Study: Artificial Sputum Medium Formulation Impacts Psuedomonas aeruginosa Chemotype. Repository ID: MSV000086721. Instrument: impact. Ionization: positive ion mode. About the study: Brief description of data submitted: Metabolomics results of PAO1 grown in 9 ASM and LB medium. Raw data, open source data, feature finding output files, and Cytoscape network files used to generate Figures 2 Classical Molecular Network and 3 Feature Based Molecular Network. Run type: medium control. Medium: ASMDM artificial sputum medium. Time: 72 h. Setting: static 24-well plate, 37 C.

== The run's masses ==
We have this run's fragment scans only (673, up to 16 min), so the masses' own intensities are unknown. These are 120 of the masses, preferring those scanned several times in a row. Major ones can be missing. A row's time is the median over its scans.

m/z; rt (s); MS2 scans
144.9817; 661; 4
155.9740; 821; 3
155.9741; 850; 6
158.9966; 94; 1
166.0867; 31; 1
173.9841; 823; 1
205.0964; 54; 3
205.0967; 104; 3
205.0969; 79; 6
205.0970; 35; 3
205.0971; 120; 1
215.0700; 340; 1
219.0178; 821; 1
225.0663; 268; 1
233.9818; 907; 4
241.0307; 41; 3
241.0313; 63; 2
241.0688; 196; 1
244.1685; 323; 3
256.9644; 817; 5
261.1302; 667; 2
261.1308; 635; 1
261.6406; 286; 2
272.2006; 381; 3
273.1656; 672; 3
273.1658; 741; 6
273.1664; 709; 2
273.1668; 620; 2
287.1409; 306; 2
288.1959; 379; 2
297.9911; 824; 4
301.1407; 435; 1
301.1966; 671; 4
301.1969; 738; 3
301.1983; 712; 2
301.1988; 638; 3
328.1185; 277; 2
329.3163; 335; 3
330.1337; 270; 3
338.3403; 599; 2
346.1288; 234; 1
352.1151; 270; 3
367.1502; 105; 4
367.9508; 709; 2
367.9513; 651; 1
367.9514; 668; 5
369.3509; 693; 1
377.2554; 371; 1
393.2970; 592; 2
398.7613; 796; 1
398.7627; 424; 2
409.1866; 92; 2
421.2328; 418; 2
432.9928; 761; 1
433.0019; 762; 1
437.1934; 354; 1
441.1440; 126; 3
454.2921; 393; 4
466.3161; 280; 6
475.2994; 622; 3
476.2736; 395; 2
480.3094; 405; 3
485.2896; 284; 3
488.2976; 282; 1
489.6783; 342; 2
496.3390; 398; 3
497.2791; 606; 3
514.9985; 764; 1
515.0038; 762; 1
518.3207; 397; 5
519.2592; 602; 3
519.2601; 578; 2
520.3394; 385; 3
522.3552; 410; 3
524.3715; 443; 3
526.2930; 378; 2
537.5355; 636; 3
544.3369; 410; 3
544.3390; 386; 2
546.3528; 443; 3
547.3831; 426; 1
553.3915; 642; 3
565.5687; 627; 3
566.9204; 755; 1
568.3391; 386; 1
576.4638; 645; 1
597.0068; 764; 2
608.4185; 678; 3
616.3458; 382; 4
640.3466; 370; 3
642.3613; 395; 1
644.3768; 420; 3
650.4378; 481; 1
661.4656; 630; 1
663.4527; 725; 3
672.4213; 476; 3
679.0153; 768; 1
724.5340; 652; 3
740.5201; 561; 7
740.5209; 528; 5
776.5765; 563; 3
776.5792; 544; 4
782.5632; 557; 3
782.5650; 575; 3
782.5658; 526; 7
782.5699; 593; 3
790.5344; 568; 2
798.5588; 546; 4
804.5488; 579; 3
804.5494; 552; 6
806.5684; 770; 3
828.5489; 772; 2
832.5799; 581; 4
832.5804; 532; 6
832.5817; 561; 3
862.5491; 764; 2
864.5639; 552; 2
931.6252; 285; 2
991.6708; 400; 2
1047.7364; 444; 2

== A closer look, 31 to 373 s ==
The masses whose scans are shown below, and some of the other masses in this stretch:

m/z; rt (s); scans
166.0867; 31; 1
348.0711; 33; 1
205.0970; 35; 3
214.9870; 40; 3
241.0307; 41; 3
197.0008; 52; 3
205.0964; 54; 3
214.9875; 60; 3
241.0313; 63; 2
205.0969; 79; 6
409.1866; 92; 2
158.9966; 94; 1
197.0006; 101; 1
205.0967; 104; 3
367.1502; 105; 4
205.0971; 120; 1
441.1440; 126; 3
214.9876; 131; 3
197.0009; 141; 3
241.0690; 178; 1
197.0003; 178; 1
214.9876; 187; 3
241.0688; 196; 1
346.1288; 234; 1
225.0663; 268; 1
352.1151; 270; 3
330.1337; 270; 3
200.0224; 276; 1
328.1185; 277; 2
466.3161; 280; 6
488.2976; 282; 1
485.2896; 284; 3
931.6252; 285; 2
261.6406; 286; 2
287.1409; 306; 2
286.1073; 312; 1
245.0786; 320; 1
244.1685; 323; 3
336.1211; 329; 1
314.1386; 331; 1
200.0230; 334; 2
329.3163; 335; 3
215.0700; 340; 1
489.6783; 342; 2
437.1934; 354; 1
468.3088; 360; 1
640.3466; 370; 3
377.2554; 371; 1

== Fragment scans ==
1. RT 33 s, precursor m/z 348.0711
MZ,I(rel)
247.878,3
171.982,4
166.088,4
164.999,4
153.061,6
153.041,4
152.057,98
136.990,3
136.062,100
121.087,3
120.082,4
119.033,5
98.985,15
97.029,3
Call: Likely 3'-AMP, Nc1ncnc2c1ncn2C1OC(CO)C(OP(=O)(O)O)C1O or a close isomer (C10H14N5O7P, [M+H]+). Confidence 0.86.
Peak formulas, by exact mass: 119.033 C4H7O4+; 136.062 C5H6N5+
Ranked candidates for C10H14N5O7P [M+H]+: 3'-AMP, Nc1ncnc2c1ncn2C1OC(CO)C(OP(=O)(O)O)C1O, p=42%; 2'-Adenylic acid, Nc1ncnc2c1ncn2C1OC(CO)C(O)C1OP(=O)(O)O, p=14%; adenosine 5'-monophosphate, Nc1ncnc2c1ncn2C1OC(COP(=O)(O)O)C(O)C1O, p=5%; none of these, p=39%

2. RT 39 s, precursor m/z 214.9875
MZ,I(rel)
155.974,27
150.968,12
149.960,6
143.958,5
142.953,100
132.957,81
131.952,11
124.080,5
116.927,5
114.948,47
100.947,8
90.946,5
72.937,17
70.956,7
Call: Likely inorganic or metal-containing ion. Confidence 0.80.

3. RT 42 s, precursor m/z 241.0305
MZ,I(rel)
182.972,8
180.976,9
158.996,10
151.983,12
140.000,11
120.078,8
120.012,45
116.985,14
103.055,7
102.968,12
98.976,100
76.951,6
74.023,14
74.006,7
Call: Ion formula C6H13N2O4S2+; adduct and structure open. This scan alone may not settle the call.

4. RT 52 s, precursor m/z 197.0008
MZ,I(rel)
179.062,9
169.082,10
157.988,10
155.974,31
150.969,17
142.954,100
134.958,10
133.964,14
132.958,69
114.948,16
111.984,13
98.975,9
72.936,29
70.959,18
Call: Likely inorganic or metal-containing ion. Confidence 0.80.

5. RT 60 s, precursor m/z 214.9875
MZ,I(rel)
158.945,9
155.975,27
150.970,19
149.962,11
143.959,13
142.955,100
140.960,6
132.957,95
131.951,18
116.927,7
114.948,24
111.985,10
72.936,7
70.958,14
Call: Likely inorganic or metal-containing ion. Confidence 0.80.

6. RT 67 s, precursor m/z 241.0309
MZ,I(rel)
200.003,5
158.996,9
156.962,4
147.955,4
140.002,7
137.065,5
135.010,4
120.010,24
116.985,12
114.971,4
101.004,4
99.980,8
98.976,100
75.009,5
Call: Ion formula C6H13N2O4S2+; adduct and structure open. This scan alone may not settle the call.

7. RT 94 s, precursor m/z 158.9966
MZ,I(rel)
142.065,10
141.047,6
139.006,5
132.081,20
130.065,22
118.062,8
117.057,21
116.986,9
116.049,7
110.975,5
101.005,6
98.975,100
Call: Likely inorganic or metal-containing ion. Confidence 0.80.

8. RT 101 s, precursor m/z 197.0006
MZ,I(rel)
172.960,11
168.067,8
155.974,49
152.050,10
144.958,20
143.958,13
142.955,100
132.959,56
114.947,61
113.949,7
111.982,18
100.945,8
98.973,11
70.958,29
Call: Likely inorganic or metal-containing ion. Confidence 0.80.

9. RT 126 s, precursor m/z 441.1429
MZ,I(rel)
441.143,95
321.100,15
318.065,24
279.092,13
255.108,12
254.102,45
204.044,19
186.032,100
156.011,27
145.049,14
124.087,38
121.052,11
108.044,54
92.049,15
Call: [M+H]+ of C18H24N4O7S, probably Cc1cc(C)nc(NS(=O)(=O)c2ccc(NC3OC(CO)C(O)C(O)C3O)cc2)n1. Confidence 0.77. Likely class: Benzene and substituted derivatives.
Peak formulas, by exact mass: 92.049 C6H6N+; 108.044 C6H6NO+; 121.052 C7H7NO+•; 124.087 C6H10N3+; 145.049 C6H9O4+; 156.011 C6H6NO2S+; 254.102 C12H16NO5+; 318.065 C12H16NO7S+; 441.143 C18H25N4O7S+ precursor
Ranked candidates for C18H24N4O7S [M+H]+: Cc1cc(C)nc(NS(=O)(=O)c2ccc(NC3OC(CO)C(O)C(O)C3O)cc2)n1, p=77%; none of these, p=23%

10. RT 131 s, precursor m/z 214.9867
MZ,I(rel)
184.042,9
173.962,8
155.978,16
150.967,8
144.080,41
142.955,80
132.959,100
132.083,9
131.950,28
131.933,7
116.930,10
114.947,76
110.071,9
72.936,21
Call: Likely inorganic or metal-containing ion. Confidence 0.80.

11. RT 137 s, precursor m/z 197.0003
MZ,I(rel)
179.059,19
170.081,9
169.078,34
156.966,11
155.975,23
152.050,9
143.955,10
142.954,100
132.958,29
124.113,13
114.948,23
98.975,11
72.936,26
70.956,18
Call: Likely inorganic or metal-containing ion. Confidence 0.80.

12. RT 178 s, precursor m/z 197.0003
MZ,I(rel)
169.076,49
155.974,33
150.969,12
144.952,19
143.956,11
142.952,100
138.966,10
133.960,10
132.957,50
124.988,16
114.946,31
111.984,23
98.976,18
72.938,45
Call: Likely inorganic or metal-containing ion. Confidence 0.80.

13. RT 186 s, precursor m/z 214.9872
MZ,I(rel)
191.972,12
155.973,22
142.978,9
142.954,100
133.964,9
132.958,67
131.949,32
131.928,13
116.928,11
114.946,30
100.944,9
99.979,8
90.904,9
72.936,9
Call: Likely inorganic or metal-containing ion. Confidence 0.80.

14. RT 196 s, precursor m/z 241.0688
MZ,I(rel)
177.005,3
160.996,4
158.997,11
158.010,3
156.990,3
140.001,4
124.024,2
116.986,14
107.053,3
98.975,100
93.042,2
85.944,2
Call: Candidate ion formulas, none certain: C5H14N4O5P+ 0.14.

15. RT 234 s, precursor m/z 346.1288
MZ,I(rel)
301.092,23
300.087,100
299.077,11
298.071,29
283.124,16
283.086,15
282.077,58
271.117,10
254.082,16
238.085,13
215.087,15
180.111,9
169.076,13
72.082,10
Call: Tentative composition C18H20NO6+. This scan alone may not settle the call.

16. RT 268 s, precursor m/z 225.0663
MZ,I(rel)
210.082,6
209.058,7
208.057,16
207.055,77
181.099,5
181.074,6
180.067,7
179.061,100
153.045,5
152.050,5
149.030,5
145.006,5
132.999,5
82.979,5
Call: Best structure, with high confidence: phenazine-1-carboxylic acid, O=C(O)c1cccc2nc3ccccc3nc12 (C13H8N2O2, [M+H]+). This scan alone may not settle the call. Confidence 0.93.
Peak formulas, by exact mass: 152.050 C11H6N+; 179.061 C12H7N2+; 207.055 C13H7N2O+
Ranked candidates for C13H8N2O2 [M+H]+: phenazine-1-carboxylic acid, O=C(O)c1cccc2nc3ccccc3nc12, p=93%; none of these, p=7%

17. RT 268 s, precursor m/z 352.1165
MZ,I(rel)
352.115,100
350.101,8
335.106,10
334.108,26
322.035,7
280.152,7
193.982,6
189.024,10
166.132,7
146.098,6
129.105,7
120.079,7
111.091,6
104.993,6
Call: Tentative composition C20H18NO5+. This scan alone may not settle the call.

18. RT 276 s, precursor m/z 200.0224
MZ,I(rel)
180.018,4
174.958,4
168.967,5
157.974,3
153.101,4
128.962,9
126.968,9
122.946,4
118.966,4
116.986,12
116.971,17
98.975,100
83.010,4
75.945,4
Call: Likely inorganic or metal-containing ion. Confidence 0.80.

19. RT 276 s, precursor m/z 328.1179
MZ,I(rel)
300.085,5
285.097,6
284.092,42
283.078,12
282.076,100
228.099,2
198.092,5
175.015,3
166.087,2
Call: Likely formula C18H17NO5 ([M+H]+, ion C18H18NO5+). Confidence 0.71.
Peak formulas, by exact mass: 198.092 C13H12NO+; 282.076 C16H12NO4+; 284.092 C16H14NO4+; 300.085 C16H14NO5+

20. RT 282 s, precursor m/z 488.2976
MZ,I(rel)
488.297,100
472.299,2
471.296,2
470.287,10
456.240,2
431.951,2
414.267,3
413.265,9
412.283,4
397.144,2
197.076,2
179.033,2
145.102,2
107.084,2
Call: Likely formula C26H43NO6 ([M+Na]+, ion C26H43NNaO6+). Confidence 0.92.
Peak formulas, by exact mass: 107.084 C8H11+; 179.033 C9H7O4+; 413.265 C24H38NaO4+; 470.287 C26H41NNaO5+; 471.296 C26H42NNaO5+•; 488.297 C26H43NNaO6+ precursor
Ranked candidates for C26H43NO6 [M+Na]+: CC(CCC(=O)NCC(=O)O)C1CCC2C3(O)CCC4CC(O)CCC4(C)C3CC(O)C12C, p=6%; glycohyocholic acid, CC(CCC(=O)NCC(=O)O)C1CCC2C3C(O)C(O)C4CC(O)CCC4(C)C3CCC12C, p=5%; CC(CCC(=O)NCC(=O)O)C1CCC2C3CC(O)C4(O)CC(O)CCC4(C)C3CCC12C, p=5%; CC(CCC(=O)NCC(=O)O)C1CCC2C3CC(O)C4CC(O)CCC4(C)C3CC(O)C12C, p=4%; CC(CCC=O)C1CCC2C3C(O)CC4CC(O)(NCC(=O)O)CCC4(C)C3CC(O)C12C, p=4%; none of these, p=76%

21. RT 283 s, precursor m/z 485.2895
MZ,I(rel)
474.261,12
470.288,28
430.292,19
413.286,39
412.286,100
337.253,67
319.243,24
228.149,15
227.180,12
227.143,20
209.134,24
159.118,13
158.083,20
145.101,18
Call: Unassigned.

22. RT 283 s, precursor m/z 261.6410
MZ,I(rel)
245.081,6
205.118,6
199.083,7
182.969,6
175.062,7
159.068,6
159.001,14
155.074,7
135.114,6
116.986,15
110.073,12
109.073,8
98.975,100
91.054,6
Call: Likely inorganic or metal-containing ion. This scan alone may not settle the call. Confidence 0.77.

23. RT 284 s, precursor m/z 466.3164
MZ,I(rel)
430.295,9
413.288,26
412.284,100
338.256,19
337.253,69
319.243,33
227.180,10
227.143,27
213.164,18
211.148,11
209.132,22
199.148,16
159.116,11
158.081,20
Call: Elutes with scan 20, and together they fit one molecule, C26H43NO6, as [M+Na]+ there and [M+H]+ here. [M+H]+, C26H43NO6, C12C(O)CC3CC(O)CCC3(C)C1CC(O)C1(C)C(C(C)CCC(=O)NCC(=O)O)CCC21, glycocholic acid [level 2] Alternative with the same formula: glycohyocholic acid (CC(CCC(=O)NCC(=O)O)C1CCC2C3C(O)C(O)C4CC(O)CCC4(C)C3CCC12C).
Peak formulas, by exact mass: 158.081 C7H12NO3+; 159.116 C12H15+; 199.148 C15H19+; 209.132 C16H17+; 211.148 C16H19+; 213.164 C16H21+; 227.143 C16H19O+; 227.180 C17H23+; 319.243 C24H31+; 337.253 C24H33O+; 412.284 C26H38NO3+; 430.295 C26H40NO4+

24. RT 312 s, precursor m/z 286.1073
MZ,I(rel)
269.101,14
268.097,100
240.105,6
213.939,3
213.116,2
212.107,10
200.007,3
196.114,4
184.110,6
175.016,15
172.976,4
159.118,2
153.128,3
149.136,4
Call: Likely formula C16H15NO4 ([M+H]+, ion C16H16NO4+). This scan alone may not settle the call. Confidence 0.78.
Peak formulas, by exact mass: 212.107 C14H14NO+; 268.097 C16H14NO3+
Ranked candidates for C16H15NO4 [M+H]+: Coumarin 343, O=C(O)c1cc2cc3c4c(c2oc1=O)CCCN4CCC3, p=33%; none of these, p=67%

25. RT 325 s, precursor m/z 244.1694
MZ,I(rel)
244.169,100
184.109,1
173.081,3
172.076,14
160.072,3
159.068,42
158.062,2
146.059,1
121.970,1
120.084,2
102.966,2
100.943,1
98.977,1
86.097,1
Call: Likely formula C16H21NO ([M+H]+, ion C16H22NO+). This scan alone may not settle the call. Confidence 0.88.
Peak formulas, by exact mass: 159.068 C10H9NO+•; 172.076 C11H10NO+; 244.169 C16H22NO+ precursor

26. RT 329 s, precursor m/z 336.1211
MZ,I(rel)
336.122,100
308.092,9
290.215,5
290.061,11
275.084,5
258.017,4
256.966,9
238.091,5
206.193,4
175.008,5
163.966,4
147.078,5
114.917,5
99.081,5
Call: Tentative composition C18H19NNaO4+. This scan alone may not settle the call.

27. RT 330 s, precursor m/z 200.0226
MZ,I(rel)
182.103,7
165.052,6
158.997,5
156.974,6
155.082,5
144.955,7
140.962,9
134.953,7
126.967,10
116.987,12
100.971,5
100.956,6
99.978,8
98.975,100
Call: Likely inorganic or metal-containing ion. Confidence 0.80.

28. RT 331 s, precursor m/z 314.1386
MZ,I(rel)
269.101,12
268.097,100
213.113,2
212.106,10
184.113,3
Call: [M+H]+ of C18H19NO4, probably Coumarin 314, CCOC(=O)c1cc2cc3c4c(c2oc1=O)CCCN4CCC3. Confidence 0.87.
Peak formulas, by exact mass: 212.106 C14H14NO+; 268.097 C16H14NO3+
Ranked candidates for C18H19NO4 [M+H]+: Coumarin 314, CCOC(=O)c1cc2cc3c4c(c2oc1=O)CCCN4CCC3, p=87%; none of these, p=13%

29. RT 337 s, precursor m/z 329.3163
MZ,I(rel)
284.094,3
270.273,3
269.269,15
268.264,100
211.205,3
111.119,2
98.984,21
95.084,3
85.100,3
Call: Tentatively N,N-dimethyl-3-(tetradecanoylamino)propan-1-amine oxide, CCCCCCCCCCCCCC(=O)NCCC[N+](C)(C)[O-] or a related isomer (C19H40N2O2, [M+H]+). Confidence 0.69.
Peak formulas, by exact mass: 268.264 C17H34NO+

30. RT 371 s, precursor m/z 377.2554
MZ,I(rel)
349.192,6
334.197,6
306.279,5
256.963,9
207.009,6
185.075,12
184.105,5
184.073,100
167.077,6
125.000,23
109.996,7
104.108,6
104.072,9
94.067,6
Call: Unknown.

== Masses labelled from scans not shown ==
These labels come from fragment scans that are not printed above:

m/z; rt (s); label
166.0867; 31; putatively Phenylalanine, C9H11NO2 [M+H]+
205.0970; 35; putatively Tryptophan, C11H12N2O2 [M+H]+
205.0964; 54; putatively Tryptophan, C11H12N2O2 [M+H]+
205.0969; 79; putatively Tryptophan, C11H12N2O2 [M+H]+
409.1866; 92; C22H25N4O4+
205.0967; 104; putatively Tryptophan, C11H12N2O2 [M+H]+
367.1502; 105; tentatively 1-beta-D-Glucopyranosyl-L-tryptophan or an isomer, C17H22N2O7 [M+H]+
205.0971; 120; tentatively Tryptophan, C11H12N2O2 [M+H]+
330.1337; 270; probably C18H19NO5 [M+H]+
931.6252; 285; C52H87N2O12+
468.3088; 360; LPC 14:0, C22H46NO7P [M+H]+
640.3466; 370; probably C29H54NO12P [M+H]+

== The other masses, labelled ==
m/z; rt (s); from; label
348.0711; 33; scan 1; likely 3'-AMP or an isomer, C10H14N5O7P [M+H]+
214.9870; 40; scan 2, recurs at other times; probably an inorganic or metal-containing ion (perhaps background, or a peak's tail)
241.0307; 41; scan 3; probably C6H13N2O4S2+
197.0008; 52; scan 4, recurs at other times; probably an inorganic or metal-containing ion (perhaps background, or a peak's tail)
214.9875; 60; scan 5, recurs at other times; probably an inorganic or metal-containing ion (perhaps background, or a peak's tail)
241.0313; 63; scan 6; probably C6H13N2O4S2+
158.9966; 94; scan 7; probably an inorganic or metal-containing ion
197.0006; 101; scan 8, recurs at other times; probably an inorganic or metal-containing ion (perhaps background, or a peak's tail)
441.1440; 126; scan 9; likely Cc1cc(C)nc(NS(=O)(=O)c2ccc(NC3OC(CO)C(O)C(O)C3O)cc2)n1, C18H24N4O7S [M+H]+
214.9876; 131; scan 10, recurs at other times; probably an inorganic or metal-containing ion (perhaps background, or a peak's tail)
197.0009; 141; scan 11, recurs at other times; probably an inorganic or metal-containing ion (perhaps background, or a peak's tail)
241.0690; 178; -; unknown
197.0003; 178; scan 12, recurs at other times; probably an inorganic or metal-containing ion (perhaps background, or a peak's tail)
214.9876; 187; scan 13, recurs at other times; probably an inorganic or metal-containing ion (perhaps background, or a peak's tail)
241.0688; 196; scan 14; unknown
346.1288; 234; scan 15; tentatively C18H20NO6+
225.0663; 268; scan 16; likely phenazine-1-carboxylic acid, C13H8N2O2 [M+H]+
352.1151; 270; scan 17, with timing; tentatively C20H18NO5+, though it may just be [M+Na]+ of the molecule that gives 330.1337 (C18H19NO5)
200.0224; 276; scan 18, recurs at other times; probably an inorganic or metal-containing ion (perhaps background, or a peak's tail)
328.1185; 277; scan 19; probably C18H17NO5 [M+H]+
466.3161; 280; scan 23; putatively glycocholic acid or an isomer, C26H43NO6 [M+H]+
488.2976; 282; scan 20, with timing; probably [M+Na]+ of the molecule that gives 466.3161 (putatively glycocholic acid or an isomer)
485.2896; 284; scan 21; unknown
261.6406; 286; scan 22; probably an inorganic or metal-containing ion
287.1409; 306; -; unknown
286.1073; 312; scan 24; probably C16H15NO4 [M+H]+
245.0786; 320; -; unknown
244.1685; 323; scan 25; probably C16H21NO [M+H]+
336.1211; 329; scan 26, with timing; probably [M+Na]+ of the molecule that gives 314.1386 (likely Coumarin 314), usually a lab contaminant
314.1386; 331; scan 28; likely Coumarin 314, C18H19NO4 [M+H]+, usually a lab contaminant
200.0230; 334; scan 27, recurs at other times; probably an inorganic or metal-containing ion (perhaps background, or a peak's tail)
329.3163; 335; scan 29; tentatively N,N-dimethyl-3-(tetradecanoylamino)propan-1-amine oxide or an isomer, C19H40N2O2 [M+H]+, usually a lab contaminant
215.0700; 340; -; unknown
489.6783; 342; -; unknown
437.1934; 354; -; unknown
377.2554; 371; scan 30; unknown

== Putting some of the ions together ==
- At 280 s, 2 masses probably come from one molecule, putatively glycocholic acid or an isomer (C26H43NO6): 466.3161 [M+H]+ and 488.2976 [M+Na]+.
- At 331 s, 2 masses probably come from one molecule, likely Coumarin 314 (C18H19NO4), usually a lab contaminant: 314.1386 [M+H]+ and 336.1211 [M+Na]+.